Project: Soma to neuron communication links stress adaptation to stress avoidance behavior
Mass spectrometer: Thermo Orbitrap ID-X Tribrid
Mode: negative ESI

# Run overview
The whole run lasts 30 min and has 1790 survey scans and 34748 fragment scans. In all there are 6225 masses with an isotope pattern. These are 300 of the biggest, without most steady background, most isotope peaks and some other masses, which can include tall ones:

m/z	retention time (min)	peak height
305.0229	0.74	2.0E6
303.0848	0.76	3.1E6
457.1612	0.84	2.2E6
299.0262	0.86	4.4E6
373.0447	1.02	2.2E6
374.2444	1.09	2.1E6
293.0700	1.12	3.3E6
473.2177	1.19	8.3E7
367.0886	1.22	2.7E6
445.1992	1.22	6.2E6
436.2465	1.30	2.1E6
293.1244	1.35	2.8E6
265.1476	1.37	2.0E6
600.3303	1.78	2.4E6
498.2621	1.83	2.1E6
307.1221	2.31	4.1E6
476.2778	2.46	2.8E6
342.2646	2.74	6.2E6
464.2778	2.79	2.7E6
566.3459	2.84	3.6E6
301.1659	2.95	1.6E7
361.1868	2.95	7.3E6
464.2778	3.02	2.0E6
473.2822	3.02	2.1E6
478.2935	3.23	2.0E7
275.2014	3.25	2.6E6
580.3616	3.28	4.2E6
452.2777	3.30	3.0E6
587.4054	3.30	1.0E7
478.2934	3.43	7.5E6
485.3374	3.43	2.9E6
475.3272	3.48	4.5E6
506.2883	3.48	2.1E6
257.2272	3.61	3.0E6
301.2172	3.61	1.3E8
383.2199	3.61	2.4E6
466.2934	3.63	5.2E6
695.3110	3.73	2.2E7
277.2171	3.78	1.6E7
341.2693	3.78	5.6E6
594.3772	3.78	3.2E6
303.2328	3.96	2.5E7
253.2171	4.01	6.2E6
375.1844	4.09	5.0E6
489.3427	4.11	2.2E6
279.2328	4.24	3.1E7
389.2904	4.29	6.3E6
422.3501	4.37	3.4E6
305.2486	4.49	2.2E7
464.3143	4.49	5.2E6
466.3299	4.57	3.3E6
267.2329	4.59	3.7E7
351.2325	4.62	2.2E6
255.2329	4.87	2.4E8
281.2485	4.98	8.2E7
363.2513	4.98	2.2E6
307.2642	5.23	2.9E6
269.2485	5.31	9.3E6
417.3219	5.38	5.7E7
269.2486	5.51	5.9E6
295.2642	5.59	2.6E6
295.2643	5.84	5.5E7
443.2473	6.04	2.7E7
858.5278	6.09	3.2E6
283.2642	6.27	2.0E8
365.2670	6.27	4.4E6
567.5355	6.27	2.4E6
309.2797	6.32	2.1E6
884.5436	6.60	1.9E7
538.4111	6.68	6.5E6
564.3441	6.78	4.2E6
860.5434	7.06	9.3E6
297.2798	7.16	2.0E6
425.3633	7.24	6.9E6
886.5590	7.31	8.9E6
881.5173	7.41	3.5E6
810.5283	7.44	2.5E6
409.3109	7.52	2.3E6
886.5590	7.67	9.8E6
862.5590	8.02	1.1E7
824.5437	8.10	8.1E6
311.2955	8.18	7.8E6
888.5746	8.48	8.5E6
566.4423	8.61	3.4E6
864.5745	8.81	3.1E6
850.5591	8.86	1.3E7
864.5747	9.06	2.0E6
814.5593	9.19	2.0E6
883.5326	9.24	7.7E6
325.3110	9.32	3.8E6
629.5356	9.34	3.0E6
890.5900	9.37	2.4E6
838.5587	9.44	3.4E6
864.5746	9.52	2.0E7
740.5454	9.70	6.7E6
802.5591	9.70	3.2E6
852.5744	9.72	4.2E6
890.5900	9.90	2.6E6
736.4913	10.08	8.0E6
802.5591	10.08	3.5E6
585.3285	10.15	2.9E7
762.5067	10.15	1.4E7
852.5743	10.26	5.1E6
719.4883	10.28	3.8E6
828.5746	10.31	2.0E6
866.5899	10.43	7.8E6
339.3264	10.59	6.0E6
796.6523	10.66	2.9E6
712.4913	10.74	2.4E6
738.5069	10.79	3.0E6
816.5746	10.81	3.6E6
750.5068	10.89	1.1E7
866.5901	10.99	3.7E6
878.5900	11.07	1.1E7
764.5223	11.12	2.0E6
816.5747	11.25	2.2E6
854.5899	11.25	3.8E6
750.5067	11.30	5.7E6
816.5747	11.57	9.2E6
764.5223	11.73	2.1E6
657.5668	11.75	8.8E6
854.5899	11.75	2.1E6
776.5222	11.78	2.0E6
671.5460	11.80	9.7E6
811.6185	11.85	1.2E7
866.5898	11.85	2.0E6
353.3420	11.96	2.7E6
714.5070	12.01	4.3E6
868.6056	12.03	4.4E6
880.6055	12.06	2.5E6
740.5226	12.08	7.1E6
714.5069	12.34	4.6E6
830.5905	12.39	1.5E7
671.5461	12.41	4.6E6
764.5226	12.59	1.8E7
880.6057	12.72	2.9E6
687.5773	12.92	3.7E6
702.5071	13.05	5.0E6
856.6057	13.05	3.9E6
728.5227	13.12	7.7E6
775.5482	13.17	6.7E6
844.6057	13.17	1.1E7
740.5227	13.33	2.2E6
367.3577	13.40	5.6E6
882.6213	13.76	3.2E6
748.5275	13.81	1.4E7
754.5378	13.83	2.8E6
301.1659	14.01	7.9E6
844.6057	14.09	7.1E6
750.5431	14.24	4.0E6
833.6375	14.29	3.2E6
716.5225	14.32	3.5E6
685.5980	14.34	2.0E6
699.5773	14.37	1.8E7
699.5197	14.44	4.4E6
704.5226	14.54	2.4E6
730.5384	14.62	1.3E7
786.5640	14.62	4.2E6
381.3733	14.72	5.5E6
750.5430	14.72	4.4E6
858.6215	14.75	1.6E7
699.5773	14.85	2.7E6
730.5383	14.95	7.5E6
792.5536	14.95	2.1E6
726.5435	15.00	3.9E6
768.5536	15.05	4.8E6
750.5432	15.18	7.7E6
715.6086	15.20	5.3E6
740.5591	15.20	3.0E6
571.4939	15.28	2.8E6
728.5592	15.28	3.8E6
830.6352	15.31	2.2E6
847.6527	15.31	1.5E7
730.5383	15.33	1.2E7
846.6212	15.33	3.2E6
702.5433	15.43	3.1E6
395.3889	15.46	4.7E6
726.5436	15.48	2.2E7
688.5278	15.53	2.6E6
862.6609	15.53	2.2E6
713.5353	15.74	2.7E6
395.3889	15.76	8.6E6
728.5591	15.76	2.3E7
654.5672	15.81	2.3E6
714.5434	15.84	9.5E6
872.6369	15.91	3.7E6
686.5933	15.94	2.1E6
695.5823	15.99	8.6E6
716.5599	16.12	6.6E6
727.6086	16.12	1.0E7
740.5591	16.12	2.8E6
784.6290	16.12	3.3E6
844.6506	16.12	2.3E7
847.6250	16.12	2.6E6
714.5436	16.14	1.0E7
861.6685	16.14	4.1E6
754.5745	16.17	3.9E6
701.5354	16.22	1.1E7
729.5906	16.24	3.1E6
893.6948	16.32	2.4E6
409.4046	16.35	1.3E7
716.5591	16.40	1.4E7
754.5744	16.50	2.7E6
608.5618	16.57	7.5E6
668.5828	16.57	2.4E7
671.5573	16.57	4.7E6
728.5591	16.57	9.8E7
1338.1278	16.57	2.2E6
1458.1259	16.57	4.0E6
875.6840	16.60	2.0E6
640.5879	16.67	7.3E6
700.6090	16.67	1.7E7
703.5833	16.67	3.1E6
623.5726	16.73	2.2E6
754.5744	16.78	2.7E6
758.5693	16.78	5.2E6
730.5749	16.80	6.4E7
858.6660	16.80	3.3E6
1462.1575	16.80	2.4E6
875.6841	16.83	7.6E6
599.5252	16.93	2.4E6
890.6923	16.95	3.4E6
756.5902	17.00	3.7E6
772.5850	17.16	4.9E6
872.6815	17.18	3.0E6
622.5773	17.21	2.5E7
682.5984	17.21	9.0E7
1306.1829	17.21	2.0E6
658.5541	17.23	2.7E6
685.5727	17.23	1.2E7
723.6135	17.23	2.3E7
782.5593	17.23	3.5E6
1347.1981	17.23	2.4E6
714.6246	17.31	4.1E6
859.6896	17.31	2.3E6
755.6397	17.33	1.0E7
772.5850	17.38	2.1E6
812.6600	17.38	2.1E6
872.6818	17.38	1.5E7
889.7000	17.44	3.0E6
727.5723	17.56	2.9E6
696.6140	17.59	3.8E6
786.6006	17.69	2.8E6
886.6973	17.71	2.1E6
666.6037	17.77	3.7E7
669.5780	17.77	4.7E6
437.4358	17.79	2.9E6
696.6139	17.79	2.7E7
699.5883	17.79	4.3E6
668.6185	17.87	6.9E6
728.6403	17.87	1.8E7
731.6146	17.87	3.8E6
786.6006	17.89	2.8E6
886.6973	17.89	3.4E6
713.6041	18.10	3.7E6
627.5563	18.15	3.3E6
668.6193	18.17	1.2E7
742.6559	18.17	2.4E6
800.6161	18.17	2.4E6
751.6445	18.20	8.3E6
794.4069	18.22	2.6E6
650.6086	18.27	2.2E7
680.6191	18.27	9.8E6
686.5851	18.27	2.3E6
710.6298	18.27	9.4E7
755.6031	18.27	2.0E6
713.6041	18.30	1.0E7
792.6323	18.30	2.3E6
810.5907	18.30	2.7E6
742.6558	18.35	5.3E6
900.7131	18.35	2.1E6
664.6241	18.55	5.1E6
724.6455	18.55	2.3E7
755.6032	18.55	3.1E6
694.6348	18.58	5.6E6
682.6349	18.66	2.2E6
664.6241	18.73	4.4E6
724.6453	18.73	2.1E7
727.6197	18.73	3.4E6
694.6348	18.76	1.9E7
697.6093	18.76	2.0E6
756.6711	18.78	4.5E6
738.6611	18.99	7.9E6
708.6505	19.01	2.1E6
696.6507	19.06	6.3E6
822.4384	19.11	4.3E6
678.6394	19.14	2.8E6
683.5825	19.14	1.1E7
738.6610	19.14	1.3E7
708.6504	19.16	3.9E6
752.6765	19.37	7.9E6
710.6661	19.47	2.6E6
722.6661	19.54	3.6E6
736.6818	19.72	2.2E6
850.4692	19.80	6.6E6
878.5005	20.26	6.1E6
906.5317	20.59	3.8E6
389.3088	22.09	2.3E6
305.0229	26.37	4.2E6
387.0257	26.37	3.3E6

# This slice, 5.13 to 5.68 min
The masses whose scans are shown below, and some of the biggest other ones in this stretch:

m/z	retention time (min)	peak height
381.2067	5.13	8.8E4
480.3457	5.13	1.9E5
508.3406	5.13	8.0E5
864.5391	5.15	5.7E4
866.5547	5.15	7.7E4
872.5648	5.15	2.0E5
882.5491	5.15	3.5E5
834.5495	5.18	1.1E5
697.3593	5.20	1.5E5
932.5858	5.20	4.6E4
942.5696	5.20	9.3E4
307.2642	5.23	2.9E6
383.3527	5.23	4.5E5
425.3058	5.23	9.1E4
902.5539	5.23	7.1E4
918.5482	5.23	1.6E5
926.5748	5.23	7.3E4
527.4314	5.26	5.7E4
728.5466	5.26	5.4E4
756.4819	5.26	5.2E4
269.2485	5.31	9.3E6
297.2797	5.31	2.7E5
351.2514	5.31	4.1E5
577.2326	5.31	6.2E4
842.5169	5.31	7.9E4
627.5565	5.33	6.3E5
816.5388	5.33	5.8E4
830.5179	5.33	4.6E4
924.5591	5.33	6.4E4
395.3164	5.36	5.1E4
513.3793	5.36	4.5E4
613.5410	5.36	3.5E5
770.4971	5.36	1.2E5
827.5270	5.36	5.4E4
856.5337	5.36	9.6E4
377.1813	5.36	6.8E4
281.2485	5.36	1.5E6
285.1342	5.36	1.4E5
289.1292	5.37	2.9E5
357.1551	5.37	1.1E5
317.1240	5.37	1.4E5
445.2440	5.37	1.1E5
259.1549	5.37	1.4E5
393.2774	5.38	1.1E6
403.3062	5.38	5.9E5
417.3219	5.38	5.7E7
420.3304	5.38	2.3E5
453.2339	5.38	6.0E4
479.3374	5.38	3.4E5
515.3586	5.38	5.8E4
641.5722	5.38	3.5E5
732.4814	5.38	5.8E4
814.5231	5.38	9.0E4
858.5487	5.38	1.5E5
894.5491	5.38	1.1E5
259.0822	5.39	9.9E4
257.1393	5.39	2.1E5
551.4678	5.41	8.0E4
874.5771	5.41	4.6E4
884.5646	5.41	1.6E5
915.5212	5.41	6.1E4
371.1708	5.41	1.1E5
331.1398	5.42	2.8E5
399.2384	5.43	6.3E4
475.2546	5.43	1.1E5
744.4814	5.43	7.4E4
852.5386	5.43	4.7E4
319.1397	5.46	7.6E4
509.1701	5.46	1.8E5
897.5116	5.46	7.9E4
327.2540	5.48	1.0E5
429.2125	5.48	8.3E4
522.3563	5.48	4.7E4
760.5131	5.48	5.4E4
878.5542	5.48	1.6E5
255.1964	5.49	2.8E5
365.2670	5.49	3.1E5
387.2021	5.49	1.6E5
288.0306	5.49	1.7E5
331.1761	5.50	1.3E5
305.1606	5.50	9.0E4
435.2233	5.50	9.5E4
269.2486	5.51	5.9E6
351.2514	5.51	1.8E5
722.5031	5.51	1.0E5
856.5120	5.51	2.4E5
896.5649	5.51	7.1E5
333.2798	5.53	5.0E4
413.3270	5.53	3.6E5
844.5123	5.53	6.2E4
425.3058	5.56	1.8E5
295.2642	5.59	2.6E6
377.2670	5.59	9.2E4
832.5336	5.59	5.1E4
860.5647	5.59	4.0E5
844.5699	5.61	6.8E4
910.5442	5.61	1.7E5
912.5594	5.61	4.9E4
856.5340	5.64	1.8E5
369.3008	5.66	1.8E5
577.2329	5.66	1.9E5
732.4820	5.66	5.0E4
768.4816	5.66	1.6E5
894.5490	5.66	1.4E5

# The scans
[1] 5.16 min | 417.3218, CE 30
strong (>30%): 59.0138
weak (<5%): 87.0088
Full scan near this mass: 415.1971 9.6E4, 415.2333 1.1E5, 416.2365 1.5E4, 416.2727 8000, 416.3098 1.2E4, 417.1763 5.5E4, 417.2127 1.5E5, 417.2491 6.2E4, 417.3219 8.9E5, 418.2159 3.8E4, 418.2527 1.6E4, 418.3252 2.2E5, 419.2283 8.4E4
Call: Composition C23H45O6-; not identified further.
Peaks: 59.0138 C2H3O2-

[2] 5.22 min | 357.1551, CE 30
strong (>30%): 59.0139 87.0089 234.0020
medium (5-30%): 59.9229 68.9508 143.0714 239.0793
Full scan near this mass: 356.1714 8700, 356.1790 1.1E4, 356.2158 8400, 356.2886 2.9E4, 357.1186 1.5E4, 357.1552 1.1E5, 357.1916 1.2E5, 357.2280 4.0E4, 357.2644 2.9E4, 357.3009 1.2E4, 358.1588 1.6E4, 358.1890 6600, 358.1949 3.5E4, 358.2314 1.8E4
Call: Composition C17H25O8-; not identified further.
Peaks: 59.0139 C2H3O2-; 87.0089 C3H3O3-; 143.0714 C7H11O3-

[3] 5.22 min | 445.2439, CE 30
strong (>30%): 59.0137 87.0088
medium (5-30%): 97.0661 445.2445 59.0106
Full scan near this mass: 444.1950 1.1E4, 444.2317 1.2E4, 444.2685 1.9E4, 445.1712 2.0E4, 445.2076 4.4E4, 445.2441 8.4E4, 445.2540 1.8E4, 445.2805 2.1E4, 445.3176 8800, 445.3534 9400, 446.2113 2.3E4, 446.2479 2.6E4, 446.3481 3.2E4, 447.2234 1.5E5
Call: Composition C22H37O9-; not identified further. This ion alone may not settle the call.
Peaks: 59.0137 C2H3O2-; 87.0088 C3H3O3-; 97.0661 C6H9O-; 445.2445 C22H37O9- precursor

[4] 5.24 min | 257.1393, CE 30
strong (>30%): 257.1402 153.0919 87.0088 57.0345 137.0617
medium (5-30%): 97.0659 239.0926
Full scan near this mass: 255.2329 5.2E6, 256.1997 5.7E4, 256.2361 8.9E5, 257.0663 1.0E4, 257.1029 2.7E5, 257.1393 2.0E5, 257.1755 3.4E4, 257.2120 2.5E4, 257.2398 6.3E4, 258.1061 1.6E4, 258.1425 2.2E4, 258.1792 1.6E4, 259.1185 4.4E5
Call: Composition C13H21O5-; not identified further.
Peaks: 57.0345 C3H5O-; 87.0088 C3H3O3- loss of C10H18O2; 97.0659 C6H9O- loss of C7H12O4; 137.0617 C8H9O2- loss of C5H12O3; 153.0919 C9H13O2- loss of C4H8O3; 257.1402 C13H21O5- precursor

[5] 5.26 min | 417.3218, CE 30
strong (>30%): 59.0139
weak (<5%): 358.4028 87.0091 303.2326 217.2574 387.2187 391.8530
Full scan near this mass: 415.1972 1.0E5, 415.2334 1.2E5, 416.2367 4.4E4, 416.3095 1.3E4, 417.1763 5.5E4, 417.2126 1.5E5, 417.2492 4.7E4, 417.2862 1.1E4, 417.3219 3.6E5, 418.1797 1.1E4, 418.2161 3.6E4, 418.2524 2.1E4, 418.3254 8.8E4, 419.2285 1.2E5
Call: Composition C23H45O6-; not identified further.
Peaks: 59.0139 C2H3O2-

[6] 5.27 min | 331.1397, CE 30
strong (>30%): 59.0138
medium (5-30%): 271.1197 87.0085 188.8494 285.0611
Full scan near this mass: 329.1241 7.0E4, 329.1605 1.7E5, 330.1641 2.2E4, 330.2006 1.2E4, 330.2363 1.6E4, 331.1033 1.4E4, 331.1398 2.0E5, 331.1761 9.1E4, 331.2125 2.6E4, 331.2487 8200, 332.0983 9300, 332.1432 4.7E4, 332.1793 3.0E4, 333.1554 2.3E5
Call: Composition C15H23O8-; not identified further.
Peaks: 59.0138 C2H3O2-; 87.0085 C3H3O3-

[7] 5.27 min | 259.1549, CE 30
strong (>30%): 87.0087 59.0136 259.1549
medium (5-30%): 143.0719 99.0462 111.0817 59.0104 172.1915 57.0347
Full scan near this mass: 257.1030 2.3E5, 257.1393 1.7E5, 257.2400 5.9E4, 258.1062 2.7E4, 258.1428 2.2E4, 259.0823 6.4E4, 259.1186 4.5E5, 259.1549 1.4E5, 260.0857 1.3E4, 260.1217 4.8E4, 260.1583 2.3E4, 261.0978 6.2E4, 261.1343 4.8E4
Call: Composition C13H23O5-; not identified further.
Peaks: 57.0347 C3H5O-; 59.0136 C2H3O2-; 87.0087 C3H3O3- loss of C10H20O2; 111.0817 C7H11O- loss of C6H12O4; 143.0719 C7H11O3- loss of C6H12O2; 259.1549 C13H23O5- precursor

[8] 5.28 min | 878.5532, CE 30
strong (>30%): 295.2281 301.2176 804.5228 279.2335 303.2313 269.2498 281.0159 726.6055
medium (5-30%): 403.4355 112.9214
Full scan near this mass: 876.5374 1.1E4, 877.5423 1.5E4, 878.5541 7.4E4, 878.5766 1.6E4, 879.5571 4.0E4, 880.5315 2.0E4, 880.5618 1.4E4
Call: C48H81NO11P-; most likely C46H78NO9P as [M+CH3COO]-. No structure assigned.
Peaks: 279.2335 C18H31O2-; 295.2281 C18H31O3-; 301.2176 C20H29O2-; 726.6055 C46H80NO5- loss of C2HO6P

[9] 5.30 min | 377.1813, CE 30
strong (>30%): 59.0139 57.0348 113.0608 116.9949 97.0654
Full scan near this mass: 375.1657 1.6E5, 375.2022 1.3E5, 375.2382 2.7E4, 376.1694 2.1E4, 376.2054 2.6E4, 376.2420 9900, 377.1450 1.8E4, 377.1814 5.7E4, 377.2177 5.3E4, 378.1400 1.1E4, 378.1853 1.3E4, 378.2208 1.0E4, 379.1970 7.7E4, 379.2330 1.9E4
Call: Tentative composition C17H29O9-. The spectrum may be mixed.
Peaks: 57.0348 C3H5O-; 59.0139 C2H3O2-; 97.0654 C6H9O-; 113.0608 C6H9O2-

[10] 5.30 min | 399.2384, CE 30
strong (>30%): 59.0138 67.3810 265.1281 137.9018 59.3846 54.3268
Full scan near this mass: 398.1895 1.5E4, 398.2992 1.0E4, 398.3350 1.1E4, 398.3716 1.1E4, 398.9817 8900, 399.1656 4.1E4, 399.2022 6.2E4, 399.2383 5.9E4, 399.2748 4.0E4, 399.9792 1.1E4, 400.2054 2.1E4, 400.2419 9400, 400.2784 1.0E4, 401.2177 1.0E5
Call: Tentative composition C21H35O7-. The spectrum may be mixed.

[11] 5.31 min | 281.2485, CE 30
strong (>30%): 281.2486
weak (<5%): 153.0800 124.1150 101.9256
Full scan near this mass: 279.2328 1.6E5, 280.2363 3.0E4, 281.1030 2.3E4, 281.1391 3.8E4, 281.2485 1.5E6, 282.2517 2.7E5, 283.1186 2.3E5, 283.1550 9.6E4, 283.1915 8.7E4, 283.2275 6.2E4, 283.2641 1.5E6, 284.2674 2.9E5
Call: Tentative composition C18H33O2-. A better scan would help confirm this.

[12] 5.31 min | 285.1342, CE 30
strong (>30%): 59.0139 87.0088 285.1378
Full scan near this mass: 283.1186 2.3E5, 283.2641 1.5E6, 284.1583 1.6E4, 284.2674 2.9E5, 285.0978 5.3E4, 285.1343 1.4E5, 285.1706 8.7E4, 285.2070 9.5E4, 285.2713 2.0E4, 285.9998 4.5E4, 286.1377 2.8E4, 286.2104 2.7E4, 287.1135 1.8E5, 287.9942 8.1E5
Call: Composition C14H21O6-; not identified further.
Peaks: 59.0139 C2H3O2-; 87.0088 C3H3O3- loss of C11H18O3

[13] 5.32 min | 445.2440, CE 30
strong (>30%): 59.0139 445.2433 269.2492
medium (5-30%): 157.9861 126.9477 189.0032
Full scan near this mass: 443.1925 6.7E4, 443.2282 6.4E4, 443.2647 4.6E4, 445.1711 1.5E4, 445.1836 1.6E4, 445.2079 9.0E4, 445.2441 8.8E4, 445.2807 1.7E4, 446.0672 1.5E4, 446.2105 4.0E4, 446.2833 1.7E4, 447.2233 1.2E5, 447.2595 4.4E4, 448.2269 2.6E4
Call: Tentative composition C22H37O9-. A better scan would help confirm this. The spectrum may be mixed.
Peaks: 59.0139 C2H3O2-; 189.0032 C6H5O7-; 269.2492 C17H33O2- loss of C5H4O7; 445.2433 C22H37O9- precursor

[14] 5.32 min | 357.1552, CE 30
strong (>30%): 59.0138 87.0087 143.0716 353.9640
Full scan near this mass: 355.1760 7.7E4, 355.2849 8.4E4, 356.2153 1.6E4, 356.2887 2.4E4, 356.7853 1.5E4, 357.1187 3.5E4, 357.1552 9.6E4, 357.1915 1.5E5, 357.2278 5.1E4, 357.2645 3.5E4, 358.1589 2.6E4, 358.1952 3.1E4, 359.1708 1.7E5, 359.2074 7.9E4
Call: Tentative composition C17H25O8-. The spectrum may be mixed.
Peaks: 59.0138 C2H3O2-; 87.0087 C3H3O3-; 143.0716 C7H11O3-

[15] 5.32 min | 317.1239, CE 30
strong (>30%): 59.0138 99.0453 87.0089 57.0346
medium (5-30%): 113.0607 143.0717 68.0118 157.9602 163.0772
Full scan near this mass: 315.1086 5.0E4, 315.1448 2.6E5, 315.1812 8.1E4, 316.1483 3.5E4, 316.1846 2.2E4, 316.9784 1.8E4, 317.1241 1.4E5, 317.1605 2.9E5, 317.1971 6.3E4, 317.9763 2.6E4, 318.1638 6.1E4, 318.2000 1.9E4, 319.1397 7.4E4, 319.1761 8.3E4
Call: Tentative composition C14H21O8-. The spectrum may be mixed.
Peaks: 57.0346 C3H5O-; 59.0138 C2H3O2-; 87.0089 C3H3O3-; 99.0453 C5H7O2-; 113.0607 C6H9O2-; 143.0717 C7H11O3- loss of C7H10O5; 163.0772 C10H11O2- loss of C4H10O6

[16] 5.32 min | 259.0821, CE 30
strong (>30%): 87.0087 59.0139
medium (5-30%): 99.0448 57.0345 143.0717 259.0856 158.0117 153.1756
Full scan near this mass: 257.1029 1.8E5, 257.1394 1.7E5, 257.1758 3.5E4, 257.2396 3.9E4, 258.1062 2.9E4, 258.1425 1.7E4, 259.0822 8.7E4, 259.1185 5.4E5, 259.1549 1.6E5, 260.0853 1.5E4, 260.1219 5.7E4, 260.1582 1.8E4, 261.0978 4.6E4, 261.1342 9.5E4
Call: Composition C11H15O7-; not identified further.
Peaks: 57.0345 C3H5O-; 59.0139 C2H3O2-; 87.0087 C3H3O3- loss of C8H12O4; 99.0448 C5H7O2- loss of C6H8O5; 143.0717 C7H11O3- loss of C4H4O4

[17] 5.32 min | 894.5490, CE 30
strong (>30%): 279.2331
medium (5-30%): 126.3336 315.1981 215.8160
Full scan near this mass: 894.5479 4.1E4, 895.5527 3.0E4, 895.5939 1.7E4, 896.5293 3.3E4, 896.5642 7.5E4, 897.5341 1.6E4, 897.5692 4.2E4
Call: C48H81NO12P-; most likely C46H78NO10P as [M+CH3COO]-. No structure assigned.
Peaks: 279.2331 C18H31O2-
Structure candidates, most likely first: CCCCCC=CCC=CCCCCCCCC(=O)OCC(COP(=O)([O-])OCC[N+](C)(C)C)OC(=O)CCCC=CCC1C=CC(=O)C1C=CC(O)CCCCC as [M+CH3COO]-: 8%; CCCCCC=CCC=CCCCCCCCCCCCC(=O)OC(COC(=O)CCCC=CCC1C=CC(=O)C1C=CC(O)CCCCC)COP(=O)(O)OCCN as [M+HCOO]-: 3%; not listed: 89%

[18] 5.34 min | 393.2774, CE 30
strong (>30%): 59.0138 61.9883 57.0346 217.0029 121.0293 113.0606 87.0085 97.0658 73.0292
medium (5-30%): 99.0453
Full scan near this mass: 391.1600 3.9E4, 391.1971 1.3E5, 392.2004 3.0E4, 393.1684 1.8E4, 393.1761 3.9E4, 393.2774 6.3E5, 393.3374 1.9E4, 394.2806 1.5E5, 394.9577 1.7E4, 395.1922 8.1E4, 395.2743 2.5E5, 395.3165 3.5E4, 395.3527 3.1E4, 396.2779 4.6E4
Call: Appears at about the same time as scan 1, and together they fit one molecule, C21H42O4, as [M+CH3COO]- there and [M+Cl]- here. From this scan alone: No confident formula. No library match.

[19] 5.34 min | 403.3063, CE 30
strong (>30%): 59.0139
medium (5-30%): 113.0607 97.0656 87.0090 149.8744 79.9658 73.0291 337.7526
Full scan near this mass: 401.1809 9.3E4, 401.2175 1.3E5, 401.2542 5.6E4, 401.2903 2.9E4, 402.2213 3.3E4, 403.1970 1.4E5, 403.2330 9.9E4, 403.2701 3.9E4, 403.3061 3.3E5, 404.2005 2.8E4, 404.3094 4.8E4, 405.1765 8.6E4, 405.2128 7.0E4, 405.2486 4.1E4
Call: Comes out with scan 1, and the two masses fit one molecule, C21H42O4, as [M+CH3COO]- there and [M+HCOO]- here. So this ion is probably C22H43O6-.
Peaks: 59.0139 C2H3O2-; 73.0291 C3H5O2-; 87.0090 C3H3O3-; 97.0656 C6H9O-; 113.0607 C6H9O2-

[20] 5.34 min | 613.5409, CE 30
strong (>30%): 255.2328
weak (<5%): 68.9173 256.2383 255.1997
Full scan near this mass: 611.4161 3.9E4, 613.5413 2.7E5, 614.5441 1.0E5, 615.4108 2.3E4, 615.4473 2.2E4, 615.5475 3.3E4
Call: Tentative composition C37H73O6-.
Peaks: 255.2328 C16H31O2-

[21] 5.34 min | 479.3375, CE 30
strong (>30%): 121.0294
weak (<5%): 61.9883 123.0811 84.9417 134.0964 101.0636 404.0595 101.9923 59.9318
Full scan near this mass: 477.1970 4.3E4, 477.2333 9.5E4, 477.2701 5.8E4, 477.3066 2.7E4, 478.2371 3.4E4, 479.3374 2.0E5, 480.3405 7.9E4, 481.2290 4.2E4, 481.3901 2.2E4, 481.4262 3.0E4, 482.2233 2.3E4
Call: Tentative composition C28H47O6-.
Peaks: 121.0294 C7H5O2-

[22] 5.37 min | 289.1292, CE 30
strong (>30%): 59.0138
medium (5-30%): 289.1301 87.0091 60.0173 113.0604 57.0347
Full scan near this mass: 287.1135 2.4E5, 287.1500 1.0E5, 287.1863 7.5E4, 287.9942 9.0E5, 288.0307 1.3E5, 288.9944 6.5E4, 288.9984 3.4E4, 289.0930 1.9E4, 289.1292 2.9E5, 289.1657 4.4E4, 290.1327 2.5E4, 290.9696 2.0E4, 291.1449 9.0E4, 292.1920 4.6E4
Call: Composition C13H21O7-; not identified further.
Peaks: 57.0347 C3H5O-; 59.0138 C2H3O2-; 87.0091 C3H3O3-; 113.0604 C6H9O2- loss of C7H12O5; 289.1301 C13H21O7- precursor

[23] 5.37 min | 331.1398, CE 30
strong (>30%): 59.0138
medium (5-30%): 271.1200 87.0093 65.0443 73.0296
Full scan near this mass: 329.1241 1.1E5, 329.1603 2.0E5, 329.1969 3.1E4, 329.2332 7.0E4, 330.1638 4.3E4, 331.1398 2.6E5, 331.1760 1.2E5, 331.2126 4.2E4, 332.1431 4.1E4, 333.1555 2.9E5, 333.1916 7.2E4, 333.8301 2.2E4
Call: Composition C15H23O8-; not identified further.
Peaks: 59.0138 C2H3O2-; 73.0296 C3H5O2-; 87.0093 C3H3O3-

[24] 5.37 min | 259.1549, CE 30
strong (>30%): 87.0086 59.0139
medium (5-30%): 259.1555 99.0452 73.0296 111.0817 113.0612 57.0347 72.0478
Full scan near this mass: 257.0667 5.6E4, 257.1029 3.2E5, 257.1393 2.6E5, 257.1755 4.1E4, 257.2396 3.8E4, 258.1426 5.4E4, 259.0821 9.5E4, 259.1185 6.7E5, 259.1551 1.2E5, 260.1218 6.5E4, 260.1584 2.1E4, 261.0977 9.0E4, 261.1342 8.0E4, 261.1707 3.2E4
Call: Composition C13H23O5-; not identified further.
Peaks: 57.0347 C3H5O-; 59.0139 C2H3O2-; 73.0296 C3H5O2- loss of C10H18O3; 87.0086 C3H3O3- loss of C10H20O2; 99.0452 C5H7O2- loss of C8H16O3; 111.0817 C7H11O- loss of C6H12O4; 113.0612 C6H9O2- loss of C7H14O3; 259.1555 C13H23O5- precursor

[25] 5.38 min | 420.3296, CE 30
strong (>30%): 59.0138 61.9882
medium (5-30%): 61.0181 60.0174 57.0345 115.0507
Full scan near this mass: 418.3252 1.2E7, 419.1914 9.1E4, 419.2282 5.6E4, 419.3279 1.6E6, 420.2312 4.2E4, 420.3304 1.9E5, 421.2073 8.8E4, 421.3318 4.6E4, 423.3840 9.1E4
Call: No confident formula. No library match.

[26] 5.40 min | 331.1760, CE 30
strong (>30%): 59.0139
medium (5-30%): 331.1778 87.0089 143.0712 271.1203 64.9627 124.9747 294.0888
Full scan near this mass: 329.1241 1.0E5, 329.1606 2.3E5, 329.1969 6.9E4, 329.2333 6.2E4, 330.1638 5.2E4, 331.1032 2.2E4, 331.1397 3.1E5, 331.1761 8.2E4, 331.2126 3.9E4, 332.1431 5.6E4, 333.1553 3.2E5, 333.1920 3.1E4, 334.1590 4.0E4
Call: Composition C16H27O7-; not identified further.
Peaks: 59.0139 C2H3O2-; 87.0089 C3H3O3-; 143.0712 C7H11O3- loss of C9H16O4; 331.1778 C16H27O7- precursor

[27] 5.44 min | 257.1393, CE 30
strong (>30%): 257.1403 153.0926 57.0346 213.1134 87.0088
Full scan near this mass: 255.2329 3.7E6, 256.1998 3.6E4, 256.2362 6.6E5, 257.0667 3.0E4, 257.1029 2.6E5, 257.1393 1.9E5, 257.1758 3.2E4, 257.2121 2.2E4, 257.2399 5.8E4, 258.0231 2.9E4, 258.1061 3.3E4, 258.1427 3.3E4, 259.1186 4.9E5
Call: Composition C13H21O5-; not identified further.
Peaks: 57.0346 C3H5O-; 87.0088 C3H3O3- loss of C10H18O2; 153.0926 C9H13O2- loss of C4H8O3; 213.1134 C11H17O4- loss of C2H4O; 257.1403 C13H21O5- precursor

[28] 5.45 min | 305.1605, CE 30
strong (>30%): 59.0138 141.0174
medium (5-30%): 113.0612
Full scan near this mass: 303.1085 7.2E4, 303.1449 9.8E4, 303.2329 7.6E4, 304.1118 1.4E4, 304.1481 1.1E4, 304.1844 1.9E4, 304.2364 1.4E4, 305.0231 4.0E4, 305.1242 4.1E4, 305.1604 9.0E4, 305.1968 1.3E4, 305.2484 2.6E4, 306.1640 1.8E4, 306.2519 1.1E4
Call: Composition C14H25O7-; not identified further. This ion alone may not settle the call.
Peaks: 59.0138 C2H3O2-; 113.0612 C6H9O2- loss of C8H16O5

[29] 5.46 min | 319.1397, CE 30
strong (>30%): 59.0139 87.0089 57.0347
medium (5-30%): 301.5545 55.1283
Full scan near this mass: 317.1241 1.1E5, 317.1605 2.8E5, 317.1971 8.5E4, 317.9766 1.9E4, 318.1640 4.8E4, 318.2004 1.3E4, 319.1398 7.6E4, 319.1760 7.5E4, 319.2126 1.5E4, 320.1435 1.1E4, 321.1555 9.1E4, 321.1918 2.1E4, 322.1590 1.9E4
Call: Tentative composition C14H23O8-. This ion alone may not settle the call. The spectrum may be mixed.
Peaks: 57.0347 C3H5O-; 59.0139 C2H3O2-; 87.0089 C3H3O3-

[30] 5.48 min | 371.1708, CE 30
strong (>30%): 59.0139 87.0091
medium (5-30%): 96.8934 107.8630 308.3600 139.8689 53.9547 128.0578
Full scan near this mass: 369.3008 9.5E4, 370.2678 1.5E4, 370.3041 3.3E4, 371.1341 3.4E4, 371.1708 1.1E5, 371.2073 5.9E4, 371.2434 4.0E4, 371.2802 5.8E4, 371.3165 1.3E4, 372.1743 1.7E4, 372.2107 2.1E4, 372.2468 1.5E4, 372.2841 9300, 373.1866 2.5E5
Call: Composition C18H27O8-; not identified further. A better scan would help confirm this. Some main peaks are unassigned, so the spectrum may be mixed. The spectrum may be mixed.

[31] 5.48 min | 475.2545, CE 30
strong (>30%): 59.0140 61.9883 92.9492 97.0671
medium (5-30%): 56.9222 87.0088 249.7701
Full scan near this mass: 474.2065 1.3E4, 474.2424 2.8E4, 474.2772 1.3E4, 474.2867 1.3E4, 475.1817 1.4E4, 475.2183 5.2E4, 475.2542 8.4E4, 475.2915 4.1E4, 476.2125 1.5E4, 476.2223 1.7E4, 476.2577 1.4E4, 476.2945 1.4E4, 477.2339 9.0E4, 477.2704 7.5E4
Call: Composition C23H39O10-; not identified further. A better scan would help confirm this. The spectrum may be mixed.

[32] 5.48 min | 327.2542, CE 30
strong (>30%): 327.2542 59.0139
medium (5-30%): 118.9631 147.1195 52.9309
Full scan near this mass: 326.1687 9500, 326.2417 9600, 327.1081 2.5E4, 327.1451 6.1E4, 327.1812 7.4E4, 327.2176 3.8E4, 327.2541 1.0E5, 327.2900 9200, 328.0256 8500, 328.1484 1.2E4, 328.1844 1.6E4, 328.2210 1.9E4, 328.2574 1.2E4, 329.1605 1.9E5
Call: Composition C19H35O4-; not identified further. A better scan would help confirm this. The spectrum may be mixed.
Peaks: 59.0139 C2H3O2-; 327.2542 C19H35O4- precursor

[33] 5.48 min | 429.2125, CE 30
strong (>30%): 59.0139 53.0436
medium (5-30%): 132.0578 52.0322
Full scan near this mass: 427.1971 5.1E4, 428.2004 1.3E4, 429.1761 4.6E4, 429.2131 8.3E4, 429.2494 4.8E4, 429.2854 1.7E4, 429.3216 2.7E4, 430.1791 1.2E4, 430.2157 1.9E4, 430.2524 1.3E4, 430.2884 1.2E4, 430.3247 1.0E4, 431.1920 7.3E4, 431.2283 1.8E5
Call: Composition C21H33O9-; not identified further. A better scan would help confirm this. The spectrum may be mixed.
Peaks: 59.0139 C2H3O2-; 132.0578 C9H8O-•

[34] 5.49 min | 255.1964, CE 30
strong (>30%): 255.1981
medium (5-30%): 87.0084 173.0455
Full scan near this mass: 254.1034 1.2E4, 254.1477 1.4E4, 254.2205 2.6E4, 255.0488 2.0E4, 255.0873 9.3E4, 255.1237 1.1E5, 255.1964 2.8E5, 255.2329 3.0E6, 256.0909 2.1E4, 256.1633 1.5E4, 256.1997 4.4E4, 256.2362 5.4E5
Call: Tentative composition C15H27O3-. The spectrum may be mixed.
Peaks: 87.0084 C3H3O3- loss of C12H24; 255.1981 C15H27O3- precursor

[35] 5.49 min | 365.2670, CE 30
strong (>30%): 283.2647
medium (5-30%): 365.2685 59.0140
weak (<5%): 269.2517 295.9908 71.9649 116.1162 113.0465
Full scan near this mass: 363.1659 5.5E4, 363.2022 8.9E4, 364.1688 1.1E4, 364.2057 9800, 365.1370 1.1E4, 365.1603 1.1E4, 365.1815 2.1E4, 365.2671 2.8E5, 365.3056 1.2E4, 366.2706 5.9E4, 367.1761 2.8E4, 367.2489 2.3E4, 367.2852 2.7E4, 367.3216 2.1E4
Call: Tentative composition C20H38NaO4-. This ion alone may not settle the call.
Peaks: 59.0140 C2H3O2-; 283.2647 C18H35O2- loss of C2H3NaO2; 365.2685 C20H38NaO4- precursor

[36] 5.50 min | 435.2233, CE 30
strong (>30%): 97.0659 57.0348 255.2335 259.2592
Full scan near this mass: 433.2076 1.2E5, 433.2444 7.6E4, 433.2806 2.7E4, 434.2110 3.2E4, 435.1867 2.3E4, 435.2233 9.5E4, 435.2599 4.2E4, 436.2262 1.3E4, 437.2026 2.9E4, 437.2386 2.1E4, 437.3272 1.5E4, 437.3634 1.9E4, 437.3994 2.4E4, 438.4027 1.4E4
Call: Tentative composition C20H35O10-. A better scan would help confirm this.
Peaks: 57.0348 C3H5O-; 97.0659 C6H9O-; 255.2335 C16H31O2- loss of C4H4O8

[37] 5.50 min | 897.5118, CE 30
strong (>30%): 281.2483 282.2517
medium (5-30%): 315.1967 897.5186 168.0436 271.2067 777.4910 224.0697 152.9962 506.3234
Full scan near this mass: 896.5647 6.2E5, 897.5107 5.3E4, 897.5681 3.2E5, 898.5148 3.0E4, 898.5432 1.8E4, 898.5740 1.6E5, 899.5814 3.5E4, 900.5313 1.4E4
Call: Probably PI 38:6;O, C47H79O14P, as [M-H]-. The spectrum may be mixed.
Peaks: 152.9962 C3H6O5P-; 168.0436 C8H8O4-•; 224.0697 C11H12O5-•; 271.2067 C19H27O-; 281.2483 C18H33O2-; 315.1967 C20H27O3-; 777.4910 C40H74O12P- loss of C7H4O2; 897.5186 C47H78O14P- precursor

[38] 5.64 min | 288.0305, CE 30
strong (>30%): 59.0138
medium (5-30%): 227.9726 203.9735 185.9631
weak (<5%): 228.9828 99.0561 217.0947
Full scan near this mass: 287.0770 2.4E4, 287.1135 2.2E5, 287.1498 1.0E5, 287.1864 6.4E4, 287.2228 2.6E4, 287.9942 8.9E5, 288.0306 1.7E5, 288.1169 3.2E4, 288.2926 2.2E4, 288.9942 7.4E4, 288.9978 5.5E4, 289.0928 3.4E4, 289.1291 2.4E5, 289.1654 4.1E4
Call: Tentative formulas, best first: C11H12Cl2N3O2-, score 0.64. The first would be C11H13Cl2N3O2 as [M-H]-. Assuming C11H12Cl2N3O2-: assigned product ions: 228.9828 C10H7Cl2O2-, 227.9726 C8H4Cl2N3O-, 203.9735 C6H4Cl2N3O-, 185.9631 C6H2Cl2N3-, 59.0138 C2H3O2-. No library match. The spectrum may be mixed.

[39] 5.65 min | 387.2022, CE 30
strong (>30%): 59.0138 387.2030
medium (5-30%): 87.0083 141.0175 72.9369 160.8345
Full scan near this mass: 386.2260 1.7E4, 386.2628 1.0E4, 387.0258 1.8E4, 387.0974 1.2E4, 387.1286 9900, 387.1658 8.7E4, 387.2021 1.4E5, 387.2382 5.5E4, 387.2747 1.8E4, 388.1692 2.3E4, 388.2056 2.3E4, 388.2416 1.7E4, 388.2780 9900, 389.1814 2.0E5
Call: Tentative composition C19H31O8-. The spectrum may be mixed.
Peaks: 59.0138 C2H3O2-; 87.0083 C3H3O3-; 387.2030 C19H31O8- precursor

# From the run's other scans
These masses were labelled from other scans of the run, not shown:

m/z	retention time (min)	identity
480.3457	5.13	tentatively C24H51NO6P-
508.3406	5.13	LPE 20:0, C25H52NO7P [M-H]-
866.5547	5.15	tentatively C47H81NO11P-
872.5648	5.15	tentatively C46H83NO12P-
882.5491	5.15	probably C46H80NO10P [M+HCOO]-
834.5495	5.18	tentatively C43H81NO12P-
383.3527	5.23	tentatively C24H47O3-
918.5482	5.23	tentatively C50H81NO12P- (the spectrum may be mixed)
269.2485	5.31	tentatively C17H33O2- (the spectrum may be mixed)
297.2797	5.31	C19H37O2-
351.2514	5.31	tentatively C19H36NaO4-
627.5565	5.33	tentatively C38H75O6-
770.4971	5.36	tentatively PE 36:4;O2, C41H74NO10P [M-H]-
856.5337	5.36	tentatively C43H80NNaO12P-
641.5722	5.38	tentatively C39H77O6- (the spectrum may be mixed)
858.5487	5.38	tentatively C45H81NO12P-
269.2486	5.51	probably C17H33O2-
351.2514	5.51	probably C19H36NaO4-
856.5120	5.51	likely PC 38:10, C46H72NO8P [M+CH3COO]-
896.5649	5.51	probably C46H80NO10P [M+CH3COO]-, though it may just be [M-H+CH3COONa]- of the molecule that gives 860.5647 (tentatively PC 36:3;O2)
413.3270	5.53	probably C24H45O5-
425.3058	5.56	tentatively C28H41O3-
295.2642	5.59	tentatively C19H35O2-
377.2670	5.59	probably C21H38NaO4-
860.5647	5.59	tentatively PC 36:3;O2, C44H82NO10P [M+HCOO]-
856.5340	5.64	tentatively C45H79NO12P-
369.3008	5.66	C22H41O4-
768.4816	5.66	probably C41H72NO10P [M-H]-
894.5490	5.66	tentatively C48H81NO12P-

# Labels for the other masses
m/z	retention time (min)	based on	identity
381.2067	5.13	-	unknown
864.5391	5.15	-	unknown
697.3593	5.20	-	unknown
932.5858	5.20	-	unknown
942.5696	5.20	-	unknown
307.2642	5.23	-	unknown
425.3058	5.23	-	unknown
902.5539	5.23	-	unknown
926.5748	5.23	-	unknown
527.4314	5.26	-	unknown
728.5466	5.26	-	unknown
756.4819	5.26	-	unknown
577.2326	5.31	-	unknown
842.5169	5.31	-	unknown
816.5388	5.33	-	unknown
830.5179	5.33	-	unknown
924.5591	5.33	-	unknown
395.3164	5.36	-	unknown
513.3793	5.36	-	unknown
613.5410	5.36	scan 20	tentatively C37H73O6-
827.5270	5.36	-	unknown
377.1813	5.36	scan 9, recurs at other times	tentatively C17H29O9- (the spectrum may be mixed) (perhaps background, or a peak's tail)
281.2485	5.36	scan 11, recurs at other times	tentatively C18H33O2- (perhaps background, or a peak's tail)
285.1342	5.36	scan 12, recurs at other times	C14H21O6- (perhaps background, or a peak's tail)
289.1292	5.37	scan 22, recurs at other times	C13H21O7- (perhaps background, or a peak's tail)
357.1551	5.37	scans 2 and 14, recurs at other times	C17H25O8- (perhaps background, or a peak's tail)
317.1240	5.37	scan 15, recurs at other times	tentatively C14H21O8- (the spectrum may be mixed) (perhaps background, or a peak's tail)
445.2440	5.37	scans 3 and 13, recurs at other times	probably C22H37O9- (perhaps background, or a peak's tail)
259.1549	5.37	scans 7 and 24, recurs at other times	C13H23O5- (perhaps background, or a peak's tail)
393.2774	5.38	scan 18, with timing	probably [M+Cl]- of the molecule that gives 417.3219 (C21H42O4)
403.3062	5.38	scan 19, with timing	probably [M+HCOO]- of the molecule that gives 417.3219 (C21H42O4)
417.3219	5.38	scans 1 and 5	C23H45O6-, which with 403.3062 and 393.2774 fits [M+CH3COO]- of C21H42O4
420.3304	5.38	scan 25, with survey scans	probably an isotope peak of 417.3219
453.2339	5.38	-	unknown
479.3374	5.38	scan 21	tentatively C28H47O6-
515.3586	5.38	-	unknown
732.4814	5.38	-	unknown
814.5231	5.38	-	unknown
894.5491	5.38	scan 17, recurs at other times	probably C46H78NO10P [M+CH3COO]- (perhaps background, or a peak's tail)
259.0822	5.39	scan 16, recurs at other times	C11H15O7- (perhaps background, or a peak's tail)
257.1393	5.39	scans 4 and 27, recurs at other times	C13H21O5- (perhaps background, or a peak's tail)
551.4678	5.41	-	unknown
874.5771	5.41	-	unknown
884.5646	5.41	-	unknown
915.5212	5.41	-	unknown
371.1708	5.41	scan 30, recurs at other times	probably C18H27O8- (the spectrum may be mixed) (perhaps background, or a peak's tail)
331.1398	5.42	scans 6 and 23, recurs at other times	C15H23O8- (perhaps background, or a peak's tail)
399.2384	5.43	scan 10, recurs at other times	tentatively C21H35O7- (the spectrum may be mixed) (perhaps background, or a peak's tail)
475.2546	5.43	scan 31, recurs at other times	probably C23H39O10- (the spectrum may be mixed) (perhaps background, or a peak's tail)
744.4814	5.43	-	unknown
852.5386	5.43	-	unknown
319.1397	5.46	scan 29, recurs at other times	tentatively C14H23O8- (the spectrum may be mixed) (perhaps background, or a peak's tail)
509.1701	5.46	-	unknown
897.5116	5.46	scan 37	likely PI 38:6;O, C47H79O14P [M-H]- (the spectrum may be mixed)
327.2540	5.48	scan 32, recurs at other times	probably C19H35O4- (the spectrum may be mixed) (perhaps background, or a peak's tail)
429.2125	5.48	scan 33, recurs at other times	probably C21H33O9- (the spectrum may be mixed) (perhaps background, or a peak's tail)
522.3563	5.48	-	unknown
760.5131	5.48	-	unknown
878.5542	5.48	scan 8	probably C46H78NO9P [M+CH3COO]-
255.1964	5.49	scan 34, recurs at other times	tentatively C15H27O3- (the spectrum may be mixed) (perhaps background, or a peak's tail)
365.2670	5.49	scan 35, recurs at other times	tentatively C20H38NaO4- (perhaps background, or a peak's tail)
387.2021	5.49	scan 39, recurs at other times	tentatively C19H31O8- (the spectrum may be mixed) (perhaps background, or a peak's tail)
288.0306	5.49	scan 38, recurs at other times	unknown (perhaps background, or a peak's tail)
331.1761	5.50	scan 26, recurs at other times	C16H27O7- (perhaps background, or a peak's tail)
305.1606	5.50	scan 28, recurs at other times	probably C14H25O7- (perhaps background, or a peak's tail)
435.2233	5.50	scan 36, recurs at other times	tentatively C20H35O10- (perhaps background, or a peak's tail)
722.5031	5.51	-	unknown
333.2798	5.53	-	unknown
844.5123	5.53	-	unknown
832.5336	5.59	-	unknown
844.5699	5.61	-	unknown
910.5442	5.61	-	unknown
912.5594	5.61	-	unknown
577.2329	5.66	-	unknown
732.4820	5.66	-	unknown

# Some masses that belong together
- At 5.38 min, 3 masses probably come from one molecule, C21H42O4: 417.3219 [M+CH3COO]-, 403.3062 [M+HCOO]- and 393.2774 [M+Cl]-.